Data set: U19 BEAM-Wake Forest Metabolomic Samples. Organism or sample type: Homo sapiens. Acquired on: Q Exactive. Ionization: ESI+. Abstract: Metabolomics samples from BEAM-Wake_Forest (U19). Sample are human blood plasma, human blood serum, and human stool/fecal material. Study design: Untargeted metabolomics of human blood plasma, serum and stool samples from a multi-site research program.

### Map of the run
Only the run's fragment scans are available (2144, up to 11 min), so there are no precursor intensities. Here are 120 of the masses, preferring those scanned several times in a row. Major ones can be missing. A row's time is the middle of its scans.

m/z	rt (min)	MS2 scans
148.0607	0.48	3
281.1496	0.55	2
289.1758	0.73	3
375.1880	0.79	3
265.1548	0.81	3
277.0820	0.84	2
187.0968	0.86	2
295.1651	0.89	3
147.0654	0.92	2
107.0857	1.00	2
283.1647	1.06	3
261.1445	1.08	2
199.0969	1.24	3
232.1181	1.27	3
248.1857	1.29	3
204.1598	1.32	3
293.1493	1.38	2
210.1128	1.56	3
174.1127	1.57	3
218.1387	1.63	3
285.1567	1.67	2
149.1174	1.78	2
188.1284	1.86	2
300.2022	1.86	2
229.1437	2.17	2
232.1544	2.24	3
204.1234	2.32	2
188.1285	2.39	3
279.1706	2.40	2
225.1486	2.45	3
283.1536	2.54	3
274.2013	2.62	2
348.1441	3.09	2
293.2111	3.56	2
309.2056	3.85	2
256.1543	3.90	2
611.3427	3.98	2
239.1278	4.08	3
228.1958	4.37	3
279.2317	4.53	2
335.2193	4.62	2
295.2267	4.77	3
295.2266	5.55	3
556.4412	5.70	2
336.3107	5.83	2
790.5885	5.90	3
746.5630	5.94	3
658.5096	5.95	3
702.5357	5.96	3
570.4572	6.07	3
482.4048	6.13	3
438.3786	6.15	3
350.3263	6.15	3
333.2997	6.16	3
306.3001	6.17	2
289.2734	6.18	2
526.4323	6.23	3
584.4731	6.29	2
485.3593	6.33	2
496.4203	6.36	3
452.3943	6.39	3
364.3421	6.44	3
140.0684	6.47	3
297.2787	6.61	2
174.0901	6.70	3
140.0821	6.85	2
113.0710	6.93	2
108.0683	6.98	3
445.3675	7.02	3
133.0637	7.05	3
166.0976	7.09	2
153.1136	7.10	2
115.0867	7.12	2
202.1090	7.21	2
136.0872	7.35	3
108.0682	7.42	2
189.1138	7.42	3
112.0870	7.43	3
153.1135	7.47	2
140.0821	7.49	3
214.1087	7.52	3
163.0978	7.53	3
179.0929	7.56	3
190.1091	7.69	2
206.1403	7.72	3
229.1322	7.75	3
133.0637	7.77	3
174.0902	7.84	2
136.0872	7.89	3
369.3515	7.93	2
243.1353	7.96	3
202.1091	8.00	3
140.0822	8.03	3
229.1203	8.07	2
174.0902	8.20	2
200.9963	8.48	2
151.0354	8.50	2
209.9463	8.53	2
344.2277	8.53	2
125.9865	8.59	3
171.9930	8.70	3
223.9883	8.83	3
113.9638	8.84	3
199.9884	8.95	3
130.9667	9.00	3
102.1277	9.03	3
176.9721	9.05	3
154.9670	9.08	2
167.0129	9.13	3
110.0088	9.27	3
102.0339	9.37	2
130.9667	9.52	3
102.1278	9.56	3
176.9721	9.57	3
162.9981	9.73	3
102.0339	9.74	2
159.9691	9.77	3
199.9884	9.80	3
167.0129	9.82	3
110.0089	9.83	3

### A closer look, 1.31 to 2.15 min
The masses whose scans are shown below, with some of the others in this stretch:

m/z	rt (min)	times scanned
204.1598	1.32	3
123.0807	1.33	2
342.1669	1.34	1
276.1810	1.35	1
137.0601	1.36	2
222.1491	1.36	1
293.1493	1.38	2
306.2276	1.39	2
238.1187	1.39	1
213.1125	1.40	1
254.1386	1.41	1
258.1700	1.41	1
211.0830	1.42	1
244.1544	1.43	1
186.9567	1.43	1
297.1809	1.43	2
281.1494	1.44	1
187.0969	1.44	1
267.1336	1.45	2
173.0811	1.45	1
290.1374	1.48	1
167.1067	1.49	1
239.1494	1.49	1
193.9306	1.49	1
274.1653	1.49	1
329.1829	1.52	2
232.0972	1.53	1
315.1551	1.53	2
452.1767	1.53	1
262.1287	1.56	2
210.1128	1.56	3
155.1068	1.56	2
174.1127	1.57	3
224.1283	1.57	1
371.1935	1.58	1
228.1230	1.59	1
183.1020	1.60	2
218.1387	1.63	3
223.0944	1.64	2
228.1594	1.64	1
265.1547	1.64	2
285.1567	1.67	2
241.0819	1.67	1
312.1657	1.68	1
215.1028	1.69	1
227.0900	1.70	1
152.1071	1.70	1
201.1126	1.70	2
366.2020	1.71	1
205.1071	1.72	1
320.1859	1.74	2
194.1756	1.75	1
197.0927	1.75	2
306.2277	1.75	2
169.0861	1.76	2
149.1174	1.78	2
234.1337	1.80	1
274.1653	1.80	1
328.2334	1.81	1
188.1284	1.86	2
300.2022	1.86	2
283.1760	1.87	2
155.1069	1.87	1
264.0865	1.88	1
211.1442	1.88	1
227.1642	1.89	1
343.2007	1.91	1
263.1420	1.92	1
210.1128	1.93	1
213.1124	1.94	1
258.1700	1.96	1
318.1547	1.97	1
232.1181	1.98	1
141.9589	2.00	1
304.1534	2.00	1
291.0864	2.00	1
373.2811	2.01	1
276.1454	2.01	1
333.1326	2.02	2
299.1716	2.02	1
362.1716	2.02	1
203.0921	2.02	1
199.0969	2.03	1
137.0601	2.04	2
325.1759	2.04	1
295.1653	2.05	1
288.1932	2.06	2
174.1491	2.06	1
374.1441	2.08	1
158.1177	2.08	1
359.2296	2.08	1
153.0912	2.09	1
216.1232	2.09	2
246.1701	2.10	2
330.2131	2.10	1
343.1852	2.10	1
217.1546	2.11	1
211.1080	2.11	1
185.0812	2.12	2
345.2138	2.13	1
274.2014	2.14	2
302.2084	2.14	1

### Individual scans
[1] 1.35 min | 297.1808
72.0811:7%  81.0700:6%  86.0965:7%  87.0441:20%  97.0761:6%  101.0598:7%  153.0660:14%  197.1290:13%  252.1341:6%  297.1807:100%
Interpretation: Best ion formula, uncertain: C15H25N2O4+. Estimated probability 0.63.
Peak formulas, by exact mass: 72.0811 C4H10N+ | 81.0700 C6H9+ | 86.0965 C5H12N+ | 87.0441 C4H7O2+ | 97.0761 C5H9N2+ | 101.0598 C5H9O2+ | 153.0660 C7H9N2O2+ | 197.1290 C10H17N2O2+ | 297.1807 C15H25N2O4+ precursor

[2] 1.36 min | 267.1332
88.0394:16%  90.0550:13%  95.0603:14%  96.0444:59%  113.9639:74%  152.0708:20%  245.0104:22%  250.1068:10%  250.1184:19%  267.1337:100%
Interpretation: Best ion formula, uncertain: C13H19N2O4+. This scan alone may not settle the call. Estimated probability 0.70.
Peak formulas, by exact mass: 88.0394 C3H6NO2+ | 90.0550 C3H8NO2+ | 95.0603 C5H7N2+ | 96.0444 C5H6NO+ | 152.0708 C8H10NO2+ | 250.1068 C13H16NO4+ | 267.1337 C13H19N2O4+ precursor

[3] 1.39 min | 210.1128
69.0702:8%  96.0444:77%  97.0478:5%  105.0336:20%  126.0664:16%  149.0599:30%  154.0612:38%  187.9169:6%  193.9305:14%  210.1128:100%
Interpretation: Best ion formula, uncertain: C11H16NO3+. This scan alone may not settle the call. Estimated probability 0.87.
Peak formulas, by exact mass: 69.0702 C5H9+ | 96.0444 C5H6NO+ | 105.0336 C7H5O+ | 149.0599 C9H9O2+ | 210.1128 C11H16NO3+ precursor

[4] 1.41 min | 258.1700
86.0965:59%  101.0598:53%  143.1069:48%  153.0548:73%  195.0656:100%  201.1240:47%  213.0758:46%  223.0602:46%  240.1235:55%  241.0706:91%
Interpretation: Best ion formula, uncertain: C13H24NO4+. Estimated probability 0.59.
Peak formulas, by exact mass: 86.0965 C5H12N+ | 101.0598 C5H9O2+ | 143.1069 C8H15O2+

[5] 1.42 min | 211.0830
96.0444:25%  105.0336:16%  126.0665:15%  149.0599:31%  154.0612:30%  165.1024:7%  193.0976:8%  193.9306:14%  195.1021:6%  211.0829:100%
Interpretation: C8H11N4O3+; most likely C8H10N4O3 as [M+H]+. No structure assigned.

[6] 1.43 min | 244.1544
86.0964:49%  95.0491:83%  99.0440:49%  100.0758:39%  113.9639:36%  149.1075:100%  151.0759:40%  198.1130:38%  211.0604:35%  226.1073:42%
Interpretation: Best ion formula, uncertain: C12H22NO4+. Estimated probability 0.88.
Peak formulas, by exact mass: 95.0491 C6H7O+ | 99.0440 C5H7O2+ | 151.0759 C9H11O2+ | 198.1130 C10H16NO3+

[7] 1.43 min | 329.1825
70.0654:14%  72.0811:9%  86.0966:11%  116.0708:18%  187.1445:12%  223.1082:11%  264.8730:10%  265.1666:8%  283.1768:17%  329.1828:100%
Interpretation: Best ion formula, uncertain: C14H25N4O5+. This scan alone may not settle the call. Estimated probability 0.75.
Peak formulas, by exact mass: 70.0654 C4H8N+ | 72.0811 C4H10N+ | 86.0966 C5H12N+ | 116.0708 C5H10NO2+ | 187.1445 C9H19N2O2+ | 223.1082 C11H15N2O3+ | 265.1666 C13H21N4O2+ | 283.1768 C13H23N4O3+ | 329.1828 C14H25N4O5+ precursor

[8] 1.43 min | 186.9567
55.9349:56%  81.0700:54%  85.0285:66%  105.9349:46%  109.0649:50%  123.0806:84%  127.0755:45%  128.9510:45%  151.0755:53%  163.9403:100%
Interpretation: Probably not a sample metabolite as such: iron adduct ion, FeC4H5NO4+. Estimated probability 0.88.

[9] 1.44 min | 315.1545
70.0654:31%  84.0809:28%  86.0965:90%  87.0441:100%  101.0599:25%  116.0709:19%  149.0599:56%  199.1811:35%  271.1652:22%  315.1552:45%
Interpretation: Best ion formula, uncertain: C14H23N2O6+. Estimated probability 0.86.
Peak formulas, by exact mass: 70.0654 C4H8N+ | 84.0809 C5H10N+ | 86.0965 C5H12N+ | 87.0441 C4H7O2+ | 101.0599 C5H9O2+ | 116.0709 C5H10NO2+ | 149.0599 C9H9O2+ | 199.1811 C11H23N2O+ | 271.1652 C13H23N2O4+ | 315.1552 C14H23N2O6+ precursor

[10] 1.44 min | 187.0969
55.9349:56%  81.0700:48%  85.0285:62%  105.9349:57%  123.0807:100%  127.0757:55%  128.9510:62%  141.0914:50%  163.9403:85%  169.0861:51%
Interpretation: C9H15O4+; most likely C9H14O4 as [M+H]+. No structure assigned. Estimated probability 0.78.
Peak formulas, by exact mass: 81.0700 C6H9+ | 85.0285 C4H5O2+ | 123.0807 C8H11O+ | 127.0757 C7H11O2+ | 141.0914 C8H13O2+ | 169.0861 C9H13O3+

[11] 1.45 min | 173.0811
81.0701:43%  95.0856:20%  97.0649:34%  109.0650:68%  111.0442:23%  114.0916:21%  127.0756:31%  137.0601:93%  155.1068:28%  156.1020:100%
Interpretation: C8H13O4+; most likely C8H12O4 as [M+H]+. No structure assigned. Estimated probability 0.80.
Peak formulas, by exact mass: 81.0701 C6H9+ | 95.0856 C7H11+ | 97.0649 C6H9O+ | 109.0650 C7H9O+ | 111.0442 C6H7O2+ | 127.0756 C7H11O2+ | 137.0601 C8H9O2+

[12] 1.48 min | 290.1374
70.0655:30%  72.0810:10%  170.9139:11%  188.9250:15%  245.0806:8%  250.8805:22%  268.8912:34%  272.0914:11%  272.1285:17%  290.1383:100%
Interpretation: Best ion formula, uncertain: C16H20NO4+. This scan alone may not settle the call. Estimated probability 0.79.
Peak formulas, by exact mass: 70.0655 C4H8N+ | 72.0810 C4H10N+ | 245.0806 C14H13O4+ | 272.1285 C16H18NO3+ | 290.1383 C16H20NO4+ precursor

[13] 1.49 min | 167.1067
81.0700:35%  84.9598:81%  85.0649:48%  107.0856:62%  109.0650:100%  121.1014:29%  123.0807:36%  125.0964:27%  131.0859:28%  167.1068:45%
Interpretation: Precursor loses 2 H2O to 131.0859, C2H2O to 125.0964, CH2O2 to 121.1014, C2H4O2 to 107.0856. Low-mass fragments fit 125.0964 C8H13O+, 123.0807 C8H11O+, 121.1014 C9H13+, 109.0650 C7H9O+, 107.0856 C8H11+, 85.0649 C5H9O+, 81.0700 C6H9+. No confident formula. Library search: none.

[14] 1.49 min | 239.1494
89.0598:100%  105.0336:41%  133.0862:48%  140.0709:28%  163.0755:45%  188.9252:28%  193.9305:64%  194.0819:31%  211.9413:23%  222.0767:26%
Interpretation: Low-mass fragments fit 140.0709 C7H10NO2+, 133.0862 C6H13O3+, 89.0598 C4H9O2+. No confident formula. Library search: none.

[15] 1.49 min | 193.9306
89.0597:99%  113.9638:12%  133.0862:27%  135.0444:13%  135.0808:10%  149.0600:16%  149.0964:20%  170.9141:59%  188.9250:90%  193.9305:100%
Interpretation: Precursor loses HPO3 to 113.9638. No confident formula. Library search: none.

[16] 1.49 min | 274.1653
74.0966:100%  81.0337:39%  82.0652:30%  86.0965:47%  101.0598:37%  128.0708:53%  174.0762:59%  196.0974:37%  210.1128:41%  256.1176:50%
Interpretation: Best ion formula, uncertain: C13H24NO5+. Estimated probability 0.66.
Peak formulas, by exact mass: 74.0966 C4H12N+ | 81.0337 C5H5O+ | 82.0652 C5H8N+ | 86.0965 C5H12N+ | 101.0598 C5H9O2+ | 128.0708 C6H10NO2+ | 174.0762 C7H12NO4+ | 196.0974 C10H14NO3+ | 210.1128 C11H16NO3+

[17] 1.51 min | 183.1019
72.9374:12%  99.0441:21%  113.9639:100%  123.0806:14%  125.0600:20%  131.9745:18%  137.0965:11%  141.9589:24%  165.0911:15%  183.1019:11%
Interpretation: C10H15O3+; most likely C10H14O3 as [M+H]+. No structure assigned. Much of the strong signal is not assigned to this ion.

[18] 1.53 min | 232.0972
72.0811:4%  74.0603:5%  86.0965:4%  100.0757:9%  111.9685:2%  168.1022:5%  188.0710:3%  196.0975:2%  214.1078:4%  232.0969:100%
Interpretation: Best ion formula, uncertain: C13H14NO3+. This scan alone may not settle the call. Estimated probability 0.74.
Peak formulas, by exact mass: 74.0603 C3H8NO+ | 100.0757 C5H10NO+ | 188.0710 C11H10NO2+ | 232.0969 C13H14NO3+ precursor

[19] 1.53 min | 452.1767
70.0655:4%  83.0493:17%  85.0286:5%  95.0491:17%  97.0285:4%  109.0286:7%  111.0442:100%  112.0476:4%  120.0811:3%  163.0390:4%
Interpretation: C18H30NO12+; most likely C18H26O12 as [M+NH4]+. No structure assigned. Estimated probability 0.97.
Peak formulas, by exact mass: 83.0493 C5H7O+ | 85.0286 C4H5O2+ | 95.0491 C6H7O+ | 109.0286 C6H5O2+ | 111.0442 C6H7O2+ | 163.0390 C9H7O3+

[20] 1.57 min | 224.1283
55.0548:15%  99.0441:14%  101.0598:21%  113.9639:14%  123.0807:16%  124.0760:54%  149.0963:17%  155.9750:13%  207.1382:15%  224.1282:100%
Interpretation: Best ion formula, uncertain: C12H18NO3+. Estimated probability 0.82.
Peak formulas, by exact mass: 55.0548 C4H7+ | 99.0441 C5H7O2+ | 101.0598 C5H9O2+ | 123.0807 C8H11O+ | 124.0760 C7H10NO+ | 149.0963 C10H13O+ | 224.1282 C12H18NO3+ precursor

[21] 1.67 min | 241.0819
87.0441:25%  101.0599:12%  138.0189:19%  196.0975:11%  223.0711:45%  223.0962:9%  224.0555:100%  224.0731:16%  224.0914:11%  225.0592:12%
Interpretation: Composition C10H13N2O5+; not identified further. Estimated probability 0.99.
Peak formulas, by exact mass: 87.0441 C4H7O2+ | 101.0599 C5H9O2+ | 138.0189 C6H4NO3+ | 223.0711 C10H11N2O4+ | 224.0555 C10H10NO5+

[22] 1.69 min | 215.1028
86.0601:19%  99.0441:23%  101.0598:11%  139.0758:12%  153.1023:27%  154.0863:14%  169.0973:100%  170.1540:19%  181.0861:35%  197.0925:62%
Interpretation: C9H15N2O4+; most likely C9H14N2O4 as [M+H]+. No structure assigned. Estimated probability 0.87.
Peak formulas, by exact mass: 86.0601 C4H8NO+ | 99.0441 C5H7O2+ | 101.0598 C5H9O2+ | 139.0758 C8H11O2+ | 153.1023 C8H13N2O+ | 154.0863 C8H12NO2+ | 169.0973 C8H13N2O2+ | 197.0925 C9H13N2O3+

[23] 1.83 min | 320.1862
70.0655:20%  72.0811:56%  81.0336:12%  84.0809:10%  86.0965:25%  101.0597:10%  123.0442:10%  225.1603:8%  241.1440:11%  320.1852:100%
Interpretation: Best ion formula, uncertain: C18H26NO4+. Estimated probability 0.68.
Peak formulas, by exact mass: 70.0655 C4H8N+ | 72.0811 C4H10N+ | 81.0336 C5H5O+ | 84.0809 C5H10N+ | 86.0965 C5H12N+ | 101.0597 C5H9O2+ | 123.0442 C7H7O2+ | 241.1440 C13H21O4+ | 320.1852 C18H26NO4+ precursor

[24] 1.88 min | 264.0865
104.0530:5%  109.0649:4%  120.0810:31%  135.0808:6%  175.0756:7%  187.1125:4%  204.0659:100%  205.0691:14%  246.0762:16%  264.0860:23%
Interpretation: C13H14NO5+; most likely C13H13NO5 as [M+H]+. No structure assigned. Estimated probability 0.74.
Peak formulas, by exact mass: 109.0649 C7H9O+ | 120.0810 C8H10N+ | 135.0808 C9H11O+ | 175.0756 C11H11O2+ | 204.0659 C11H10NO3+ | 246.0762 C13H12NO4+ | 264.0860 C13H14NO5+ precursor

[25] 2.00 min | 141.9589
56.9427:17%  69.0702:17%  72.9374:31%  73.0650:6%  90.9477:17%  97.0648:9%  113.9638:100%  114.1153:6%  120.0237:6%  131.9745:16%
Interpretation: Reads as inorganic or metal-containing ion. Estimated probability 0.80.

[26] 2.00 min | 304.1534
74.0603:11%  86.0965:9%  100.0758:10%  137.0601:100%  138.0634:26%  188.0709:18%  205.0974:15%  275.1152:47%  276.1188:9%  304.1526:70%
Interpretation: Low-mass fragments fit 137.0601 C8H9O2+, 100.0758 C5H10NO+, 86.0965 C5H12N+, 74.0603 C3H8NO+. Formula candidates: C17H22NO4+ 0.10. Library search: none.

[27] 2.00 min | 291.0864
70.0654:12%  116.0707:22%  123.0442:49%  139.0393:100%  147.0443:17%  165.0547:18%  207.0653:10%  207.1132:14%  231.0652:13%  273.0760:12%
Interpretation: Precursor loses H2O to 273.0760, C2H4O2 to 231.0652. Low-mass fragments fit 139.0393 C7H7O3+, 123.0442 C7H7O2+, 116.0707 C5H10NO2+, 70.0654 C4H8N+. No confident formula. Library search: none.

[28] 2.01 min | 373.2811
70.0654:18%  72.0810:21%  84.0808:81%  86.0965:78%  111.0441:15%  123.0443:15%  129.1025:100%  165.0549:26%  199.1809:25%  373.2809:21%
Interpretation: Tentatively Ile-Lys-Leu, CCC(C)C(N)C(=O)NC(CCCCN)C(=O)NC(CC(C)C)C(=O)O or a related isomer (C18H36N4O4, [M+H]+). Estimated probability 0.52. Class: Polypeptides.
Peak formulas, by exact mass: 70.0654 C4H8N+ | 72.0810 C4H10N+ | 84.0808 C5H10N+ | 86.0965 C5H12N+ | 111.0441 C6H7O2+ | 123.0443 C7H7O2+ | 129.1025 C6H13N2O+ | 165.0549 C9H9O3+ | 199.1809 C11H23N2O+ | 373.2809 C18H37N4O4+ precursor

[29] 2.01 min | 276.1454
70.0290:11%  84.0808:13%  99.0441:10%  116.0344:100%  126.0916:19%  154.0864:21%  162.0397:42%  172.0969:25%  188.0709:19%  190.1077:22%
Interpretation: Best ion formula, uncertain: C12H22NO6+. Estimated probability 0.77.
Peak formulas, by exact mass: 70.0290 C3H4NO+ | 84.0808 C5H10N+ | 99.0441 C5H7O2+ | 116.0344 C4H6NO3+ | 126.0916 C7H12NO+ | 154.0864 C8H12NO2+ | 162.0397 C5H8NO5+ | 172.0969 C8H14NO3+ | 188.0709 C11H10NO2+ | 190.1077 C8H16NO4+

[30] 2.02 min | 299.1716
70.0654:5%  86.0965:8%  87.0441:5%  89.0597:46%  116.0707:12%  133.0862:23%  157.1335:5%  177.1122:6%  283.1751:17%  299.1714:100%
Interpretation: Low-mass fragments fit 157.1335 C8H17N2O+, 133.0862 C6H13O3+, 116.0707 C5H10NO2+, 89.0597 C4H9O2+, 87.0441 C4H7O2+, 86.0965 C5H12N+, 70.0654 C4H8N+. No confident formula. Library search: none.

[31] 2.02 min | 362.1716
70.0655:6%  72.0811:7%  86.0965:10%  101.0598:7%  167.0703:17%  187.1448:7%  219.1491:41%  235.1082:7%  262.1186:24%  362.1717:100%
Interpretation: Low-mass fragments fit 101.0598 C5H9O2+, 86.0965 C5H12N+, 72.0811 C4H10N+, 70.0655 C4H8N+. Formula candidates: C18H24N3O5+ 0.17. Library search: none.

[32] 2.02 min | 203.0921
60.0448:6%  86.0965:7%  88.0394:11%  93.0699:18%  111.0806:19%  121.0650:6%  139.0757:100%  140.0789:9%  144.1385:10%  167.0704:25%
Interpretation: C9H15O5+; most likely C9H14O5 as [M+H]+. No structure assigned. Estimated probability 0.85.
Peak formulas, by exact mass: 93.0699 C7H9+ | 111.0806 C7H11O+ | 121.0650 C8H9O+ | 139.0757 C8H11O2+ | 167.0704 C9H11O3+

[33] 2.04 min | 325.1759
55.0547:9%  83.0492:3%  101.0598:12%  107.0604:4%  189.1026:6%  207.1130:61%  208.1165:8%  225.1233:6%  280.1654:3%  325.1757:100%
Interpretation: Best ion formula, uncertain: C16H25N2O5+. Another ion of the same compound would help confirm this. Estimated probability 0.55.
Peak formulas, by exact mass: 55.0547 C4H7+ | 83.0492 C5H7O+ | 101.0598 C5H9O2+ | 107.0604 C6H7N2+ | 189.1026 C11H13N2O+ | 207.1130 C11H15N2O2+ | 225.1233 C11H17N2O3+ | 325.1757 C16H25N2O5+ precursor

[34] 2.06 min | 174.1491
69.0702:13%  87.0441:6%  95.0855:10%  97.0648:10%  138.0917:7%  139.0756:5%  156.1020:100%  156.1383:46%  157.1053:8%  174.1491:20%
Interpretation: Composition C9H20NO2+; not identified further. Much of the strong signal is not assigned to this ion.

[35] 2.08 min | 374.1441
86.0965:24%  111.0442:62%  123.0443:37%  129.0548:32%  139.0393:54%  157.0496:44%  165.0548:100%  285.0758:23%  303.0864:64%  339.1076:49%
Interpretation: Composition C16H24NO9+; not identified further. Estimated probability 1.00. Class: Organooxygen compounds.
Peak formulas, by exact mass: 111.0442 C6H7O2+ | 123.0443 C7H7O2+ | 129.0548 C6H9O3+ | 139.0393 C7H7O3+ | 157.0496 C7H9O4+ | 165.0548 C9H9O3+ | 285.0758 C16H13O5+ | 303.0864 C16H15O6+ | 339.1076 C16H19O8+

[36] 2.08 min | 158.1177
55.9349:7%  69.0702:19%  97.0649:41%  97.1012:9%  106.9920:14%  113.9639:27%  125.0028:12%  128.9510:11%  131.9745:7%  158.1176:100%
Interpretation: Composition C8H16NO2+; not identified further.

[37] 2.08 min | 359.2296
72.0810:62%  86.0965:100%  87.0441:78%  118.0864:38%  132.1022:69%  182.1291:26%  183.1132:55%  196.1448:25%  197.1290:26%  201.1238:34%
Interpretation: Tentatively Gln-Val-Leu, CC(C)CC(NC(=O)C(NC(=O)C(N)CCC(N)=O)C(C)C)C(=O)O or a related isomer (C16H30N4O5, [M+H]+). Estimated probability 0.51.
Candidates for C16H30N4O5 [M+H]+, with the chance of each: Gln-Val-Leu, CC(C)CC(NC(=O)C(NC(=O)C(N)CCC(N)=O)C(C)C)C(=O)O: 0.33 | Gln-Val-Ile, CCC(C)C(NC(=O)C(NC(=O)C(N)CCC(N)=O)C(C)C)C(=O)O: 0.12 | something else: 0.55
Peak formulas, by exact mass: 72.0810 C4H10N+ | 86.0965 C5H12N+ | 87.0441 C4H7O2+ | 118.0864 C5H12NO2+ | 132.1022 C6H14NO2+ | 182.1291 C9H16N3O+ | 183.1132 C9H15N2O2+ | 196.1448 C10H18N3O+ | 197.1290 C10H17N2O2+ | 201.1238 C9H17N2O3+

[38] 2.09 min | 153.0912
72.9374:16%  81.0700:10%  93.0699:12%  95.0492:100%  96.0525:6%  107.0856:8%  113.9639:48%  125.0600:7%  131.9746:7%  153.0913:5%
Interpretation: C9H13O2+; most likely C9H12O2 as [M+H]+. No structure assigned. Estimated probability 0.77.
Peak formulas, by exact mass: 81.0700 C6H9+ | 93.0699 C7H9+ | 95.0492 C6H7O+ | 107.0856 C8H11+ | 125.0600 C7H9O2+ | 153.0913 C9H13O2+ precursor

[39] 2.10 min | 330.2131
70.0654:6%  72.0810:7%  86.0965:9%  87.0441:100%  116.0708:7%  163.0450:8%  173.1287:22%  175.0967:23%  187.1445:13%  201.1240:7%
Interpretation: Best ion formula, uncertain: C14H28N5O4+. The call may need more than this one scan. Estimated probability 0.66.
Peak formulas, by exact mass: 70.0654 C4H8N+ | 72.0810 C4H10N+ | 86.0965 C5H12N+ | 87.0441 C4H7O2+ | 116.0708 C5H10NO2+ | 173.1287 C8H17N2O2+ | 175.0967 C8H15O4+ | 187.1445 C9H19N2O2+ | 201.1240 C9H17N2O3+

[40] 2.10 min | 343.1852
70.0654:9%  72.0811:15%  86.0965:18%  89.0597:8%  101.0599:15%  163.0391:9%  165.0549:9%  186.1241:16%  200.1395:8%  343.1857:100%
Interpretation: Best ion formula, uncertain: C16H27N2O6+. This scan alone may not settle the call. Estimated probability 0.72.
Peak formulas, by exact mass: 70.0654 C4H8N+ | 72.0811 C4H10N+ | 86.0965 C5H12N+ | 89.0597 C4H9O2+ | 101.0599 C5H9O2+ | 163.0391 C9H7O3+ | 165.0549 C9H9O3+ | 343.1857 C16H27N2O6+ precursor

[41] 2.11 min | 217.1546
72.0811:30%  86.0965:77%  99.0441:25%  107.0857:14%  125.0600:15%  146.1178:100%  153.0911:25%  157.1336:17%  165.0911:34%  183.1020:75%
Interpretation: C10H21N2O3+; most likely C10H20N2O3 as [M+H]+. No structure assigned. Estimated probability 0.81.
Peak formulas, by exact mass: 72.0811 C4H10N+ | 86.0965 C5H12N+ | 99.0441 C5H7O2+ | 107.0857 C8H11+ | 125.0600 C7H9O2+ | 146.1178 C7H16NO2+ | 153.0911 C9H13O2+ | 157.1336 C8H17N2O+

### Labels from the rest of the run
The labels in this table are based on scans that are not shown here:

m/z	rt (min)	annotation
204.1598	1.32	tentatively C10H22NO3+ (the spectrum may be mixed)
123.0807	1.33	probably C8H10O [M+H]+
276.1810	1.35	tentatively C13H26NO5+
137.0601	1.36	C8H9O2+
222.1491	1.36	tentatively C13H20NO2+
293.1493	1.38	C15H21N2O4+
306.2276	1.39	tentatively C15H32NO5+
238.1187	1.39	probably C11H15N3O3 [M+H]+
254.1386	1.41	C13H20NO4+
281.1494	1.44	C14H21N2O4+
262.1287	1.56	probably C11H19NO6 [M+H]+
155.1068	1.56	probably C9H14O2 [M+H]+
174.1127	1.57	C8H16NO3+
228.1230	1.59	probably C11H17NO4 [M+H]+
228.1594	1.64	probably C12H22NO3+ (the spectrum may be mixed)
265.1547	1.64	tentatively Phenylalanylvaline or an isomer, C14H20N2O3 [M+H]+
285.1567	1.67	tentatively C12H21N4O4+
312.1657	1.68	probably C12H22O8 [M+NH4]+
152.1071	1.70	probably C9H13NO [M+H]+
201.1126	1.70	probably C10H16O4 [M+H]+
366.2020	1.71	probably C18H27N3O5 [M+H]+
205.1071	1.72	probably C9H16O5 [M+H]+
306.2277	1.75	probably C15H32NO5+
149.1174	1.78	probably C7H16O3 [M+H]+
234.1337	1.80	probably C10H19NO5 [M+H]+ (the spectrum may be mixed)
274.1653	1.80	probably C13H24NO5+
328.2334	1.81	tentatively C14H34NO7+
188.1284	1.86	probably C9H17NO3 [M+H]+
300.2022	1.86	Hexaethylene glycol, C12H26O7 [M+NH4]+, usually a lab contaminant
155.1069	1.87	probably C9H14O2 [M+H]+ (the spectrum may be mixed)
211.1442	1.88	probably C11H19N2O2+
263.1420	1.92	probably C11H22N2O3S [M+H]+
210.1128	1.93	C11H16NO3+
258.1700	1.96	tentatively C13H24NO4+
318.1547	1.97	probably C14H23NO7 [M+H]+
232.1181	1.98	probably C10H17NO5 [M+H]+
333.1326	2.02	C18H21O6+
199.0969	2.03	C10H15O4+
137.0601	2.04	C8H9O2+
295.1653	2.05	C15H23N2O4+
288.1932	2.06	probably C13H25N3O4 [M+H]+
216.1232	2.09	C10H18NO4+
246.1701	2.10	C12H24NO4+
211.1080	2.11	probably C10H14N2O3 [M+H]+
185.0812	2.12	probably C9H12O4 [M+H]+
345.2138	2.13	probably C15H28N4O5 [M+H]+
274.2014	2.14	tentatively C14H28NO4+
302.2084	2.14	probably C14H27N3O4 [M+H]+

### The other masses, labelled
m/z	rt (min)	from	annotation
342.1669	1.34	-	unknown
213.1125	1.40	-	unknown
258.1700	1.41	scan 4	tentatively C13H24NO4+
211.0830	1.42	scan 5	probably C8H10N4O3 [M+H]+
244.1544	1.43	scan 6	tentatively C12H22NO4+
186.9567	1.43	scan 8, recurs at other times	probably an iron adduct ion (perhaps background, or a peak's tail)
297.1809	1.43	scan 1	tentatively C15H25N2O4+
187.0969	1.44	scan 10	probably C9H14O4 [M+H]+
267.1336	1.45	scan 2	tentatively C13H19N2O4+
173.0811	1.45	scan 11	probably C8H12O4 [M+H]+
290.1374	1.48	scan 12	tentatively C16H20NO4+
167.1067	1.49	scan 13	unknown
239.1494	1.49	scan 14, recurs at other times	unknown (perhaps background, or a peak's tail)
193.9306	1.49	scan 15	unknown
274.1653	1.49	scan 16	tentatively C13H24NO5+
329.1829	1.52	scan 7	tentatively C14H25N4O5+
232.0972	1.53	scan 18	tentatively C13H14NO3+
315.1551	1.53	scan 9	tentatively C14H23N2O6+
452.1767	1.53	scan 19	probably C18H26O12 [M+NH4]+
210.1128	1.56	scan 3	tentatively C11H16NO3+
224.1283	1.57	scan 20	tentatively C12H18NO3+
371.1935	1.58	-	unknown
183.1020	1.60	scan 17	probably C10H14O3 [M+H]+ (the spectrum may be mixed)
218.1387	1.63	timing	probably [M+NH4]+ of the molecule that gives 201.1126 (C10H16O4)
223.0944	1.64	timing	probably [M+Na]+ of the molecule that gives 201.1126 (C10H16O4)
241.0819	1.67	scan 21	C10H13N2O5+
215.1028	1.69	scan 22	probably C9H14N2O4 [M+H]+
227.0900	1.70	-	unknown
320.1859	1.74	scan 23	tentatively C18H26NO4+
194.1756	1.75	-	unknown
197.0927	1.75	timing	probably [M+H-H2O]+ of the molecule that gives 215.1028 (C9H14N2O4)
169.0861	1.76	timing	probably [M+H-2H2O]+ of the molecule that gives 205.1071 (C9H16O5)
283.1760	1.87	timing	probably [M+H]+ of the molecule that gives 300.2022 (Hexaethylene glycol), usually a lab contaminant
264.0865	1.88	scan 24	probably C13H13NO5 [M+H]+
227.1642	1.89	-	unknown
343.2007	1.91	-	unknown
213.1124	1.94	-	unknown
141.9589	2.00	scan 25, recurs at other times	probably an inorganic or metal-containing ion (perhaps background, or a peak's tail)
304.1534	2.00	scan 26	unknown
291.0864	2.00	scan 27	unknown
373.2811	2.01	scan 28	tentatively Ile-Lys-Leu or an isomer, C18H36N4O4 [M+H]+
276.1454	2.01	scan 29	tentatively C12H22NO6+
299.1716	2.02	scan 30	unknown
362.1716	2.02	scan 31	unknown
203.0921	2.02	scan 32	probably C9H14O5 [M+H]+
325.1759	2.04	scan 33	tentatively C16H25N2O5+
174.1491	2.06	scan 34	probably C9H20NO2+ (the spectrum may be mixed)
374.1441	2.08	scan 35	C16H24NO9+
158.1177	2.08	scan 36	probably C8H16NO2+
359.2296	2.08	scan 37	tentatively Gln-Val-Leu or an isomer, C16H30N4O5 [M+H]+
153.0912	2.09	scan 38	probably C9H12O2 [M+H]+
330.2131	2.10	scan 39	tentatively C14H28N5O4+
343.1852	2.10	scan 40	tentatively C16H27N2O6+
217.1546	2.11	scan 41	probably C10H20N2O3 [M+H]+

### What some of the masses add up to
- At 1.69 min, 2 masses probably come from one molecule, C9H14N2O4: 215.1028 [M+H]+ and 197.0927 [M+H-H2O]+.
- At 1.70 min, 3 masses probably come from one molecule, C10H16O4: 201.1126 [M+H]+, 223.0944 [M+Na]+ and 218.1387 [M+NH4]+.
- At 1.72 min, 2 masses probably come from one molecule, C9H16O5: 205.1071 [M+H]+ and 169.0861 [M+H-2H2O]+.
- At 1.86 min, 2 masses probably come from one molecule, Hexaethylene glycol (C12H26O7), usually a lab contaminant: 300.2022 [M+NH4]+ and 283.1760 [M+H]+.